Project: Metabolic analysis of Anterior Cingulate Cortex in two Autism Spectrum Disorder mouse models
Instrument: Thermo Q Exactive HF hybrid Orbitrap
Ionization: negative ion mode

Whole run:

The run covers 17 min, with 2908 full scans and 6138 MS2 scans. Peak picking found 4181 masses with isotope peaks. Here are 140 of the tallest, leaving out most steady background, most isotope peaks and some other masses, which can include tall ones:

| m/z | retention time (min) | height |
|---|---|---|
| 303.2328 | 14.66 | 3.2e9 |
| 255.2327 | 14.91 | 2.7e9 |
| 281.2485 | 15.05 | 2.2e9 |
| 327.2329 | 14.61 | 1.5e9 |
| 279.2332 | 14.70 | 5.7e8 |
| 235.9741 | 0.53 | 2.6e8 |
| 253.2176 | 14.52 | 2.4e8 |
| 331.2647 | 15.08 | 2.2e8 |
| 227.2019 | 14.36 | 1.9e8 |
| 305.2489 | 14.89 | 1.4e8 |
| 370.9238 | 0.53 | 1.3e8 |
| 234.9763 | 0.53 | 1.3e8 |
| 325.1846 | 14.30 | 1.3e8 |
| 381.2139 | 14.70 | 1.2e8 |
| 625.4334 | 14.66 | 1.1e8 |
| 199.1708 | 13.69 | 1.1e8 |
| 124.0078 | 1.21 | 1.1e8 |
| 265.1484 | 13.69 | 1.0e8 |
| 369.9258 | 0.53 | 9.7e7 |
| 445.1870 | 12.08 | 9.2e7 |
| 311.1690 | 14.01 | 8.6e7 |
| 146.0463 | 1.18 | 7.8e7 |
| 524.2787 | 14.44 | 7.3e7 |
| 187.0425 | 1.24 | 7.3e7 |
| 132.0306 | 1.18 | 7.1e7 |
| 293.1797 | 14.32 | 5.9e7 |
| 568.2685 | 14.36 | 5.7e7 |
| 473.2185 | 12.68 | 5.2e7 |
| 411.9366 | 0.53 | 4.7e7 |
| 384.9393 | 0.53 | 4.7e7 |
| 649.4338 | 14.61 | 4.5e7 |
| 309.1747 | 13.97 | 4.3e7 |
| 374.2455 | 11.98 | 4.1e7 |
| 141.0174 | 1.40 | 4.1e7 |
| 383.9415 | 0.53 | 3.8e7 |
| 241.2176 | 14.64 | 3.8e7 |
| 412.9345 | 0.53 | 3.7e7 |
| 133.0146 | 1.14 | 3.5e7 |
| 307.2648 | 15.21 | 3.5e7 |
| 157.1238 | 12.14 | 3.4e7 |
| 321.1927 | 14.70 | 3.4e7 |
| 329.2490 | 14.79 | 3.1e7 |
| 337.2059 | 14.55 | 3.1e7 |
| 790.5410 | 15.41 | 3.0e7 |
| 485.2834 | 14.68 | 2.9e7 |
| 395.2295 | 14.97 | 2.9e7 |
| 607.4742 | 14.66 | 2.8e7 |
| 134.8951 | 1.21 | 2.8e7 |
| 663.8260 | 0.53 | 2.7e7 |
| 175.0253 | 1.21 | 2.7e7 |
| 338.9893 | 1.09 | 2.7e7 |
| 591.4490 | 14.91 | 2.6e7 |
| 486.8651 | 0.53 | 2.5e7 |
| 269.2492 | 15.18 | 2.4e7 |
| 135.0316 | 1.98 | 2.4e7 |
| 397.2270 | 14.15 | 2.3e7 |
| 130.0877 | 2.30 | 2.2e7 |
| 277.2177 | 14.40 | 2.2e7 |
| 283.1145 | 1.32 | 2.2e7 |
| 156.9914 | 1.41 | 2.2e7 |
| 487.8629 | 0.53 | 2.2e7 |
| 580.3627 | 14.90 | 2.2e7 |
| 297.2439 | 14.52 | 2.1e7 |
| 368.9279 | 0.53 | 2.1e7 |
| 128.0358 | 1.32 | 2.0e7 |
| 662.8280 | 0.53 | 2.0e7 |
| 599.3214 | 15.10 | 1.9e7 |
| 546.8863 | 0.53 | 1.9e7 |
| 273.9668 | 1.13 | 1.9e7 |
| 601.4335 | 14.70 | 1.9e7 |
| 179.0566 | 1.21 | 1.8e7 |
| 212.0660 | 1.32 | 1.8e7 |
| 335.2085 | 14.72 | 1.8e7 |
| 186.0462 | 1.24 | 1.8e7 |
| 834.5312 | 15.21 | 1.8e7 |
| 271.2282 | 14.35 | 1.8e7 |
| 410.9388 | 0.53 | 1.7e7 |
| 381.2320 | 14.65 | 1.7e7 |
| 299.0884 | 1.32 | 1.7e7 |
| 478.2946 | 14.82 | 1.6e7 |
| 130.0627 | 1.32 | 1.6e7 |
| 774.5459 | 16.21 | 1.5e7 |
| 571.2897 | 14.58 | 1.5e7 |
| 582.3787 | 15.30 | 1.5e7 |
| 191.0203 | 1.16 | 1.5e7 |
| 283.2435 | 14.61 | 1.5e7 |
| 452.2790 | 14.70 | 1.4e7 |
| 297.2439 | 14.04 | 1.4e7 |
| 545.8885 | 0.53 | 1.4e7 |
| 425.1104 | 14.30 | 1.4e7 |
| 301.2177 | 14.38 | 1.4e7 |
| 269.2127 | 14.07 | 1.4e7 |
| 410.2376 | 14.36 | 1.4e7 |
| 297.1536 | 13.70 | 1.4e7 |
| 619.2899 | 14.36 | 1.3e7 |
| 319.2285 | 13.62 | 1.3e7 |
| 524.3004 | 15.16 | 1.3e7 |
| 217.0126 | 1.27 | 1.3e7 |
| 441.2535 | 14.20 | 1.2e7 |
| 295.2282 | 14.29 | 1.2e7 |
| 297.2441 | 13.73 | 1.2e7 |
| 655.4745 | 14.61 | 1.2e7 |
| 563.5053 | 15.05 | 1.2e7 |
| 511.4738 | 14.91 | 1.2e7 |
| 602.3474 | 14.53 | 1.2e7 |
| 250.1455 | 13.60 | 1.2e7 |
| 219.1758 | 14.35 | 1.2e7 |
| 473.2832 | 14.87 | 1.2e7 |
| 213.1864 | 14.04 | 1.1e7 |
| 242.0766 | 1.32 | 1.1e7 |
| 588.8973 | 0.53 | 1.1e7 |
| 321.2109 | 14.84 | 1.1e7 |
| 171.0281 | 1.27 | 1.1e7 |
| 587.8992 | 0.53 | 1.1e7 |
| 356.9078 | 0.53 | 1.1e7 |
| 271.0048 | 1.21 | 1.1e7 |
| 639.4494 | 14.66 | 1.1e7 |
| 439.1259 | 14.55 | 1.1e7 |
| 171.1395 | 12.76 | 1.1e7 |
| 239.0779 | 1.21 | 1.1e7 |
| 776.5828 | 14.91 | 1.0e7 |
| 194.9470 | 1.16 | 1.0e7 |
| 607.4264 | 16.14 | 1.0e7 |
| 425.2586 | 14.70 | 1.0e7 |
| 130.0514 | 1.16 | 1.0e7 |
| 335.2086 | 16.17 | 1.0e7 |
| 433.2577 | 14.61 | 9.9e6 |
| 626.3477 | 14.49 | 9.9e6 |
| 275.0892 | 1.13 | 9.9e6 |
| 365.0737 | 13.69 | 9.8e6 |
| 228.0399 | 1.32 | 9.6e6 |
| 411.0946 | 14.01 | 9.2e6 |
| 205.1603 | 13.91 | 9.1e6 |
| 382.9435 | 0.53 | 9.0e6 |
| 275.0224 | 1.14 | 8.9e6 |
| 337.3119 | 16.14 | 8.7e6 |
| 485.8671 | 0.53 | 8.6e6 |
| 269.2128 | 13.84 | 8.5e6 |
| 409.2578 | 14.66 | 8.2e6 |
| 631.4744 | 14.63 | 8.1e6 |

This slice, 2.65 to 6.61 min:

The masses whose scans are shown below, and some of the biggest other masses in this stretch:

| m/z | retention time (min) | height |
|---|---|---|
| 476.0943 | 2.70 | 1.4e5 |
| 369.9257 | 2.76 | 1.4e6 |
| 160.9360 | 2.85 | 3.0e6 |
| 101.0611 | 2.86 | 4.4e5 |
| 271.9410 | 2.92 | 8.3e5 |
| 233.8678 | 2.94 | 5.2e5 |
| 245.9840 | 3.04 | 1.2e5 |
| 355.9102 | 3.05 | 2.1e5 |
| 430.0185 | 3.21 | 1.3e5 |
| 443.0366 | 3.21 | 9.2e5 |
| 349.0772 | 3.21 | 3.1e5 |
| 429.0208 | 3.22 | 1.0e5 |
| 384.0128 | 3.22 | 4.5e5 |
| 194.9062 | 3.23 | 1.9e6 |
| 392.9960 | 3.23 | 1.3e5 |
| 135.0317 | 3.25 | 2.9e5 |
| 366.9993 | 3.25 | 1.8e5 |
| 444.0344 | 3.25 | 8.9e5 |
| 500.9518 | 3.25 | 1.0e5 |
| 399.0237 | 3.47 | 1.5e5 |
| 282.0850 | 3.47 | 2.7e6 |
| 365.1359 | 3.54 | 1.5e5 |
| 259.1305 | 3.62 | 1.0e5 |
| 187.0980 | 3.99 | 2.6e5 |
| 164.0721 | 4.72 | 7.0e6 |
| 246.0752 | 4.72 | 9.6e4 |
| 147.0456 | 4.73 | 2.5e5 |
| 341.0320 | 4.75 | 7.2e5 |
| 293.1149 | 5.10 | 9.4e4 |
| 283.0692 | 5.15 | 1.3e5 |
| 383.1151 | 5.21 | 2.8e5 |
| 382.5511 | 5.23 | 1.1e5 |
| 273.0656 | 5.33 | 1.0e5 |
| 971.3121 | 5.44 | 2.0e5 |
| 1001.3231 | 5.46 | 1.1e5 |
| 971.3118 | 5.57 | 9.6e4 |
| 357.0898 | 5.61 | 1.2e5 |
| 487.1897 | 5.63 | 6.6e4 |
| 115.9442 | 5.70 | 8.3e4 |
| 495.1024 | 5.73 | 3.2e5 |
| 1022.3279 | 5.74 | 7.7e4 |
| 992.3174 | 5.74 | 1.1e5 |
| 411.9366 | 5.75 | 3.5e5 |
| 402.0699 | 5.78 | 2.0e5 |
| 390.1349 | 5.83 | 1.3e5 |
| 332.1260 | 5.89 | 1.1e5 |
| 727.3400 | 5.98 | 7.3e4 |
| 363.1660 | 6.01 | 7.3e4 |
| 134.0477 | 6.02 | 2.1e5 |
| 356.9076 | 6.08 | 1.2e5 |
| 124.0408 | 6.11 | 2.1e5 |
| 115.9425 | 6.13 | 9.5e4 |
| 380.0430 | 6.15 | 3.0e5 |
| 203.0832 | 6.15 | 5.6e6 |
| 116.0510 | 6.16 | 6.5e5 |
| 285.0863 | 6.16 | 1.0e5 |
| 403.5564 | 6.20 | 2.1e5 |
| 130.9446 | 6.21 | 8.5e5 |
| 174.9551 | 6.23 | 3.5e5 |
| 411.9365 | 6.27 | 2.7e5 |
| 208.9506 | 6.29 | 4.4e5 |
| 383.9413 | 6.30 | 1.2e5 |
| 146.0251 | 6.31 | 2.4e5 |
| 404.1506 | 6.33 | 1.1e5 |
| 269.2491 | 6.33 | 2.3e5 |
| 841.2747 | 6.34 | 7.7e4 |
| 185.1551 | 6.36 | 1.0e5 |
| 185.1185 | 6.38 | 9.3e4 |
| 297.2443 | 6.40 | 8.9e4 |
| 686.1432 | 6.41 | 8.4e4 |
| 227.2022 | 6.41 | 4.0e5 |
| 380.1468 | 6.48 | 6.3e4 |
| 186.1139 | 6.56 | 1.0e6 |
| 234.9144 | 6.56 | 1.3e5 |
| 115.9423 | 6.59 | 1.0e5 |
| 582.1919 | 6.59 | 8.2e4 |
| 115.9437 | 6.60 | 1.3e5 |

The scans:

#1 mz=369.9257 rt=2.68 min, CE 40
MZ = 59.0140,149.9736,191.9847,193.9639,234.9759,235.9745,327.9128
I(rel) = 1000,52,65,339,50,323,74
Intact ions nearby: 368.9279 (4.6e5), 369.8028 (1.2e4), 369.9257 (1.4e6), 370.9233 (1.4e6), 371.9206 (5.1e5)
Likely inorganic or metal-containing ion.

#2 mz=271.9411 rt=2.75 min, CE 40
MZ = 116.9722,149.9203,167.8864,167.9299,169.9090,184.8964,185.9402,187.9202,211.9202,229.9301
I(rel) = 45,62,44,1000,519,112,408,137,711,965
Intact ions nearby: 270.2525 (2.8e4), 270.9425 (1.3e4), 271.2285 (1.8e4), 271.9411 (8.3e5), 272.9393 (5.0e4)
Likely inorganic or metal-containing ion.

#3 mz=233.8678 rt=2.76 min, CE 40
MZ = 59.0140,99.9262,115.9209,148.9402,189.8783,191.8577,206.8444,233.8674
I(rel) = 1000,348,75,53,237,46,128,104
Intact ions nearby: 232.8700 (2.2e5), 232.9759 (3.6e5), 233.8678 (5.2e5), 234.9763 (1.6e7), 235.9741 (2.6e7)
Likely inorganic or metal-containing ion.

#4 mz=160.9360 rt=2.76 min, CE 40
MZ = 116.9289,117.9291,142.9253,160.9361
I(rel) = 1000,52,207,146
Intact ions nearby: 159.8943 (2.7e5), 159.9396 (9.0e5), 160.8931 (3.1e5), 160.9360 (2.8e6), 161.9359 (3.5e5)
Likely inorganic or metal-containing ion.

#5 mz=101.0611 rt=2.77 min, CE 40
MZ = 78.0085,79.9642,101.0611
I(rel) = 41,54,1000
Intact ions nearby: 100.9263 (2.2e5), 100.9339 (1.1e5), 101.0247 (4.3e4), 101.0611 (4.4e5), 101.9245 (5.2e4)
Composition C5H9O2-; not identified further. A better scan would help confirm this.

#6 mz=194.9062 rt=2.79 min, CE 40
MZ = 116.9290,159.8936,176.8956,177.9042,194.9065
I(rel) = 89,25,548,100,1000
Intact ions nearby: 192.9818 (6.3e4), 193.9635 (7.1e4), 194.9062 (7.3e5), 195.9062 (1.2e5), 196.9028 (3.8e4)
Likely inorganic or metal-containing ion.

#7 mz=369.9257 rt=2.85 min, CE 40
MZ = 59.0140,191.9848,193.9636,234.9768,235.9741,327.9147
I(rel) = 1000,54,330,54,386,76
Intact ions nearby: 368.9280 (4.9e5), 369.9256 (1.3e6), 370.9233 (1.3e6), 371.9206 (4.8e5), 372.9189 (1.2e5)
Likely inorganic or metal-containing ion.

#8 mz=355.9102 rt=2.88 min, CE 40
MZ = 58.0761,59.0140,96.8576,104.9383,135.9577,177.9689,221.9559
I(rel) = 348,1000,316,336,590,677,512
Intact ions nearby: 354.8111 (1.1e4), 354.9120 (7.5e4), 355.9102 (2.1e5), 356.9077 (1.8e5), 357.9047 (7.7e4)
Likely inorganic or metal-containing ion. A better scan would help confirm this.

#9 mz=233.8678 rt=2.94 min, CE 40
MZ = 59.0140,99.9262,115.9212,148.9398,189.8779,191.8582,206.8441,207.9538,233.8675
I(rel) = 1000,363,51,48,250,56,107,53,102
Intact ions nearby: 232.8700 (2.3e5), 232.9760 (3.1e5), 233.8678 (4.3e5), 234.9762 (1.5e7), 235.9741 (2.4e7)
Likely inorganic or metal-containing ion.

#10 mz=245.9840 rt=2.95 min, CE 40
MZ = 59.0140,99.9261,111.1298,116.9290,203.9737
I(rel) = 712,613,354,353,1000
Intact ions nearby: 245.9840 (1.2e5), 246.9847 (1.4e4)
Likely metal adduct ion.

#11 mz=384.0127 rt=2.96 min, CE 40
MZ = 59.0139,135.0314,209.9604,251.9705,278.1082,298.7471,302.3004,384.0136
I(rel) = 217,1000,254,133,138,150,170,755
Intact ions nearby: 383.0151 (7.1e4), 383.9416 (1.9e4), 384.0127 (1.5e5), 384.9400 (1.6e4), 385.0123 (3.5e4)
Precursor loses C5H8O4 to 251.9705.

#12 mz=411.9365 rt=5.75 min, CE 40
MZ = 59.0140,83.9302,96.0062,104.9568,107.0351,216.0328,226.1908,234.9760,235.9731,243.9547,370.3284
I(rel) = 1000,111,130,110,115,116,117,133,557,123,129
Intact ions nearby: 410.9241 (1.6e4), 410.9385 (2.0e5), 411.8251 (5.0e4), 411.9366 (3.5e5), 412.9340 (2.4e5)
Unassigned.

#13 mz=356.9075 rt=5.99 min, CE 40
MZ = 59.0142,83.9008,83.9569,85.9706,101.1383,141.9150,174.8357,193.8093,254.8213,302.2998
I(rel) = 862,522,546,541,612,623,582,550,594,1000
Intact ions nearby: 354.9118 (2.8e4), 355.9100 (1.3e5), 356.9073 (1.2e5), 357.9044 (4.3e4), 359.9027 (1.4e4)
Likely inorganic or metal-containing ion.

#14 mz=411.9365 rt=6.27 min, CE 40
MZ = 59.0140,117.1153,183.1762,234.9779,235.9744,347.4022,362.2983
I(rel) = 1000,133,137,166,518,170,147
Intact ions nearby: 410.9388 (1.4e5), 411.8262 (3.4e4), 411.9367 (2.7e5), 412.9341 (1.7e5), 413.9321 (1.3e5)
No confident match or formula.

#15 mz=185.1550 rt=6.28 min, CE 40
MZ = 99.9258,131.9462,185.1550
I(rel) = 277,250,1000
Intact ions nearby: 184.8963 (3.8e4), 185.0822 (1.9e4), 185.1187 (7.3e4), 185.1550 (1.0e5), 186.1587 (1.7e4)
Composition C11H21O2-; not identified further. A better scan would help confirm this. The spectrum may be mixed.

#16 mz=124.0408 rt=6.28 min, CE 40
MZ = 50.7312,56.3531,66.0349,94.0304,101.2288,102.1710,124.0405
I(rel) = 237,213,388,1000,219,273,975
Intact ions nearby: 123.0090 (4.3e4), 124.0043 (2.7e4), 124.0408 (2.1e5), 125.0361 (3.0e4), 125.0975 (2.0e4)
Ion C6H6NO2-, likely [M-H]- of C6H7NO2; structure open.
Fragment ions: 124.0405: precursor; 94.0304: C5H4NO- (loss of CH2O); 66.0349: C4H4N- (loss of C2H2O2)
Possible structures for C6H7NO2 [M-H]- (probability): 5-(hydroxymethyl)-1H-pyrrole-2-carbaldehyde, O=Cc1ccc(CO)[nH]1: 33%; 4-(hydroxymethyl)-1H-pyrrole-2-carbaldehyde, O=Cc1cc(CO)c[nH]1: 11%; 3-(hydroxymethyl)-1H-pyrrole-2-carbaldehyde, O=Cc1[nH]ccc1CO: 3%; not listed: 53%

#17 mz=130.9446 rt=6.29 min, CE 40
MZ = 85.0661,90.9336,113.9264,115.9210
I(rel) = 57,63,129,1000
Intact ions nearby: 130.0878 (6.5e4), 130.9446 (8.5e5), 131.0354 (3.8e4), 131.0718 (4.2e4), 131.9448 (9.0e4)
Likely inorganic or metal-containing ion. A better scan would help confirm this.

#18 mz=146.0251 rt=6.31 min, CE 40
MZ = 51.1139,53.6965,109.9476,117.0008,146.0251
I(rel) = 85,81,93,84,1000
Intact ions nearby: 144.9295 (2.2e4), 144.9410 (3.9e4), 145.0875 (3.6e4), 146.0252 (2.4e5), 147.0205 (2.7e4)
Composition C8H4NO2-; not identified further. A better scan would help confirm this.

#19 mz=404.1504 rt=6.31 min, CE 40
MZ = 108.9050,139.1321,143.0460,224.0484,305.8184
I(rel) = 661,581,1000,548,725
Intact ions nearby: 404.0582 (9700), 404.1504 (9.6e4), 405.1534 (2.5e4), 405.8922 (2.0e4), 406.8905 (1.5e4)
Composition C16H26N3O7S-; not identified further. A better scan would help confirm this. Much of the strong signal is not assigned to this ion.

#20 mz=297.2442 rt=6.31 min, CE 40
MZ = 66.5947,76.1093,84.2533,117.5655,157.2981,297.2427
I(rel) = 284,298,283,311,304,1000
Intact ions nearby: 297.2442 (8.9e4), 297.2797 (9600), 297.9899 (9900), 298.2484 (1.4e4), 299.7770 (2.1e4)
Tentative composition C18H33O3-. A better scan would help confirm this. Much of the strong signal is not assigned to this ion.

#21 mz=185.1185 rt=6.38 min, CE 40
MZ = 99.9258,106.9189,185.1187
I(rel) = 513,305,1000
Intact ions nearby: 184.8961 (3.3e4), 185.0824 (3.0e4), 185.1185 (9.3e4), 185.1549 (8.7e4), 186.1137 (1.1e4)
Tentative composition C10H17O3-. The spectrum may be mixed.

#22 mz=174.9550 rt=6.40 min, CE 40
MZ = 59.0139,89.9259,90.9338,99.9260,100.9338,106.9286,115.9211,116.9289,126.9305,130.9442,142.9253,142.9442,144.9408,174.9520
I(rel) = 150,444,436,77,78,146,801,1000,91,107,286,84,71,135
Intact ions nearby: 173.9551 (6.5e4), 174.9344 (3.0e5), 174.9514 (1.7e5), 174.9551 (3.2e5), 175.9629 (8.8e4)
Likely inorganic or metal-containing ion. The spectrum may be mixed.

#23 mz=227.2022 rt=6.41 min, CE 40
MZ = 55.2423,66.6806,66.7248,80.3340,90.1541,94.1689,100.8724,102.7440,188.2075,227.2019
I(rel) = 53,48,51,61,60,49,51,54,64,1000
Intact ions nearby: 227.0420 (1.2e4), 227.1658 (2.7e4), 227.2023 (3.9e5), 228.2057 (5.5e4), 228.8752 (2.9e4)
Tentative composition C14H27O2-. A better scan would help confirm this.

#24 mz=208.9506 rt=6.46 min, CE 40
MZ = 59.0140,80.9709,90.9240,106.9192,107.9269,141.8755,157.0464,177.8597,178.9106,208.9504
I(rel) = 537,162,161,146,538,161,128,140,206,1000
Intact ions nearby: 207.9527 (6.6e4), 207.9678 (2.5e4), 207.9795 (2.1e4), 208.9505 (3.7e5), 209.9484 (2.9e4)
Likely inorganic or metal-containing ion.

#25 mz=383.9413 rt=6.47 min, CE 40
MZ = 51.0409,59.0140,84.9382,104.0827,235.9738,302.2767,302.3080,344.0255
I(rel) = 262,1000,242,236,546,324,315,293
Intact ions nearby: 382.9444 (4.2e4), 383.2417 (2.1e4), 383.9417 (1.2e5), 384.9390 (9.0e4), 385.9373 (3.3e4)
No annotation.

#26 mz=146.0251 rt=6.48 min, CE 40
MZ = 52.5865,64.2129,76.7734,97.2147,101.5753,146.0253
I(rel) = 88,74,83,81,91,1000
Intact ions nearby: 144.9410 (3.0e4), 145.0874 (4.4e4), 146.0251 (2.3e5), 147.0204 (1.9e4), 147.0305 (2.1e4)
Composition C8H4NO2-; not identified further. A better scan would help confirm this.

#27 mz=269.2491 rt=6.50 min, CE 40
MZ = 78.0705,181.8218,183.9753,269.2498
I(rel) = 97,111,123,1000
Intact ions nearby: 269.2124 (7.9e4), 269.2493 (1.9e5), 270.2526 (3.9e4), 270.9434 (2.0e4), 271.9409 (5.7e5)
Composition C17H33O2-; not identified further.

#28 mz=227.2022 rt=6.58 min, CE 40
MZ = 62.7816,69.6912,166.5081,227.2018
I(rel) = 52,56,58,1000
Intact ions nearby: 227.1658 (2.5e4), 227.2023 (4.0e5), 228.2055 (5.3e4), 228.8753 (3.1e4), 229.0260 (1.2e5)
Tentative composition C14H27O2-. A better scan would help confirm this.

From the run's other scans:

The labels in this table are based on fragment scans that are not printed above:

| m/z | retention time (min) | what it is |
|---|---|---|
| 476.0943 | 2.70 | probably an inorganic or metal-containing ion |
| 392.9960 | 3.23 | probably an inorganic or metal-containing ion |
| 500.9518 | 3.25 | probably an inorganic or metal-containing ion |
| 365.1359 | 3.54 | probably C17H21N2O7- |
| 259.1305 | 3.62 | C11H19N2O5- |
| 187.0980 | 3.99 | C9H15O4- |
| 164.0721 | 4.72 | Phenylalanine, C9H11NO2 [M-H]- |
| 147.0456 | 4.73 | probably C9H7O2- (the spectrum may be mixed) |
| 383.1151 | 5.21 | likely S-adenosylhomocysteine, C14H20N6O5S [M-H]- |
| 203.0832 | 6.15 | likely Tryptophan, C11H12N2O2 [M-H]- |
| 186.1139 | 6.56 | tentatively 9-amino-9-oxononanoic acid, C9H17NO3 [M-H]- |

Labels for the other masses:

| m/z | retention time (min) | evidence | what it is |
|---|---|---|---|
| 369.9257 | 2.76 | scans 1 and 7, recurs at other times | probably an inorganic or metal-containing ion (perhaps background, or a peak's tail) |
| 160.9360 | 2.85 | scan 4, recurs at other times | probably an inorganic or metal-containing ion (perhaps background, or a peak's tail) |
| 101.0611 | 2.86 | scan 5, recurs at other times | probably C5H9O2- (perhaps background, or a peak's tail) |
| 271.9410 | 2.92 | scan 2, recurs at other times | probably an inorganic or metal-containing ion (perhaps background, or a peak's tail) |
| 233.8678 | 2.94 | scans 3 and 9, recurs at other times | probably an inorganic or metal-containing ion (perhaps background, or a peak's tail) |
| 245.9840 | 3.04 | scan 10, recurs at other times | probably a metal adduct ion (perhaps background, or a peak's tail) |
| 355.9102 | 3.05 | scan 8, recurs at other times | probably an inorganic or metal-containing ion (perhaps background, or a peak's tail) |
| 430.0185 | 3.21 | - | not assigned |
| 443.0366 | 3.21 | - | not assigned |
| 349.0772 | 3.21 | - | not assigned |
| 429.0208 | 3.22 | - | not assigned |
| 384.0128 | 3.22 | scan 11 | not assigned |
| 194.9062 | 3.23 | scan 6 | probably an inorganic or metal-containing ion |
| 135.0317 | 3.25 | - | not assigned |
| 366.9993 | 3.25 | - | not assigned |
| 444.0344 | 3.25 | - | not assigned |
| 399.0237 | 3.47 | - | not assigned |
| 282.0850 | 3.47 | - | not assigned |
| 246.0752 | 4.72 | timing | probably [M-H+CH3COONa]- of the molecule that gives 164.0721 (Phenylalanine) |
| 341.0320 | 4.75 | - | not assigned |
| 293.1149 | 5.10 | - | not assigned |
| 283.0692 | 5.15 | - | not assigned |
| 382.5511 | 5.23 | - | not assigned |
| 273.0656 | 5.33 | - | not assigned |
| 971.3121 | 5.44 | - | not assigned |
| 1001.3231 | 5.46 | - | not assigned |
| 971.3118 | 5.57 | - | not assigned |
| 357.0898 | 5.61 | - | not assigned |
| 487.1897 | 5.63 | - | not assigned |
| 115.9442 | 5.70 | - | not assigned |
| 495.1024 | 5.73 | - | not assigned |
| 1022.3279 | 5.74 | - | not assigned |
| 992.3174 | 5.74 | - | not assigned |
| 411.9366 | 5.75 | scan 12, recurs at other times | not assigned (perhaps background, or a peak's tail) |
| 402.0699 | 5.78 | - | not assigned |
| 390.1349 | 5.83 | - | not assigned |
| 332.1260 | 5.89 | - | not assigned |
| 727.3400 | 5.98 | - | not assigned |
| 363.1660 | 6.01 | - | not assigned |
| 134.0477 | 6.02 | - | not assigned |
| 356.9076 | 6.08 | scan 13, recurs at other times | probably an inorganic or metal-containing ion (perhaps background, or a peak's tail) |
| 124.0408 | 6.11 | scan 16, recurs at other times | probably C6H7NO2 [M-H]- (perhaps background, or a peak's tail) |
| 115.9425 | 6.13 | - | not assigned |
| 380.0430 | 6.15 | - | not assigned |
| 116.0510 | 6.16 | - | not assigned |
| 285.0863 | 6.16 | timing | probably [M-H+CH3COONa]- of the molecule that gives 203.0832 (likely Tryptophan) |
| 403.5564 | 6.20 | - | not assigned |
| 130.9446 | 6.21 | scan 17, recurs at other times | probably an inorganic or metal-containing ion (perhaps background, or a peak's tail) |
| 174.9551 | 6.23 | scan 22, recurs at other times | probably an inorganic or metal-containing ion (perhaps background, or a peak's tail) |
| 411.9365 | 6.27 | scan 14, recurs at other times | not assigned (perhaps background, or a peak's tail) |
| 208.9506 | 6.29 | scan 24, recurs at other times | probably an inorganic or metal-containing ion (perhaps background, or a peak's tail) |
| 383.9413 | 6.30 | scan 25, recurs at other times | not assigned (perhaps background, or a peak's tail) |
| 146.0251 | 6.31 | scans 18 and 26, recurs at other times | probably C8H4NO2- (perhaps background, or a peak's tail) |
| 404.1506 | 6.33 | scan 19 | probably C16H26N3O7S- (the spectrum may be mixed) |
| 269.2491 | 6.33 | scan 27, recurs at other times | probably C17H33O2- (perhaps background, or a peak's tail) |
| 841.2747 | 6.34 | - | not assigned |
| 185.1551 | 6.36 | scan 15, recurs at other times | probably C11H21O2- (the spectrum may be mixed) (perhaps background, or a peak's tail) |
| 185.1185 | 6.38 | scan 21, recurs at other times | tentatively C10H17O3- (the spectrum may be mixed) (perhaps background, or a peak's tail) |
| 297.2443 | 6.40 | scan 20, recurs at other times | tentatively C18H33O3- (the spectrum may be mixed) (perhaps background, or a peak's tail) |
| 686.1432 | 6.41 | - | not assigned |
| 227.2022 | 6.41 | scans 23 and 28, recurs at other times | tentatively C14H27O2- (perhaps background, or a peak's tail) |
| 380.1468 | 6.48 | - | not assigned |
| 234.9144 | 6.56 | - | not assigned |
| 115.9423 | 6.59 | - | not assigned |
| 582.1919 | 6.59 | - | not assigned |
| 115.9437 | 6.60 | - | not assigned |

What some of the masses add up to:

- At 4.72 min, 2 masses probably come from one molecule, Phenylalanine (C9H11NO2): 164.0721 [M-H]- and 246.0752 [M-H+CH3COONa]-.
- At 6.15 min, 2 masses probably come from one molecule, likely Tryptophan (C11H12N2O2): 203.0832 [M-H]- and 285.0863 [M-H+CH3COONa]-.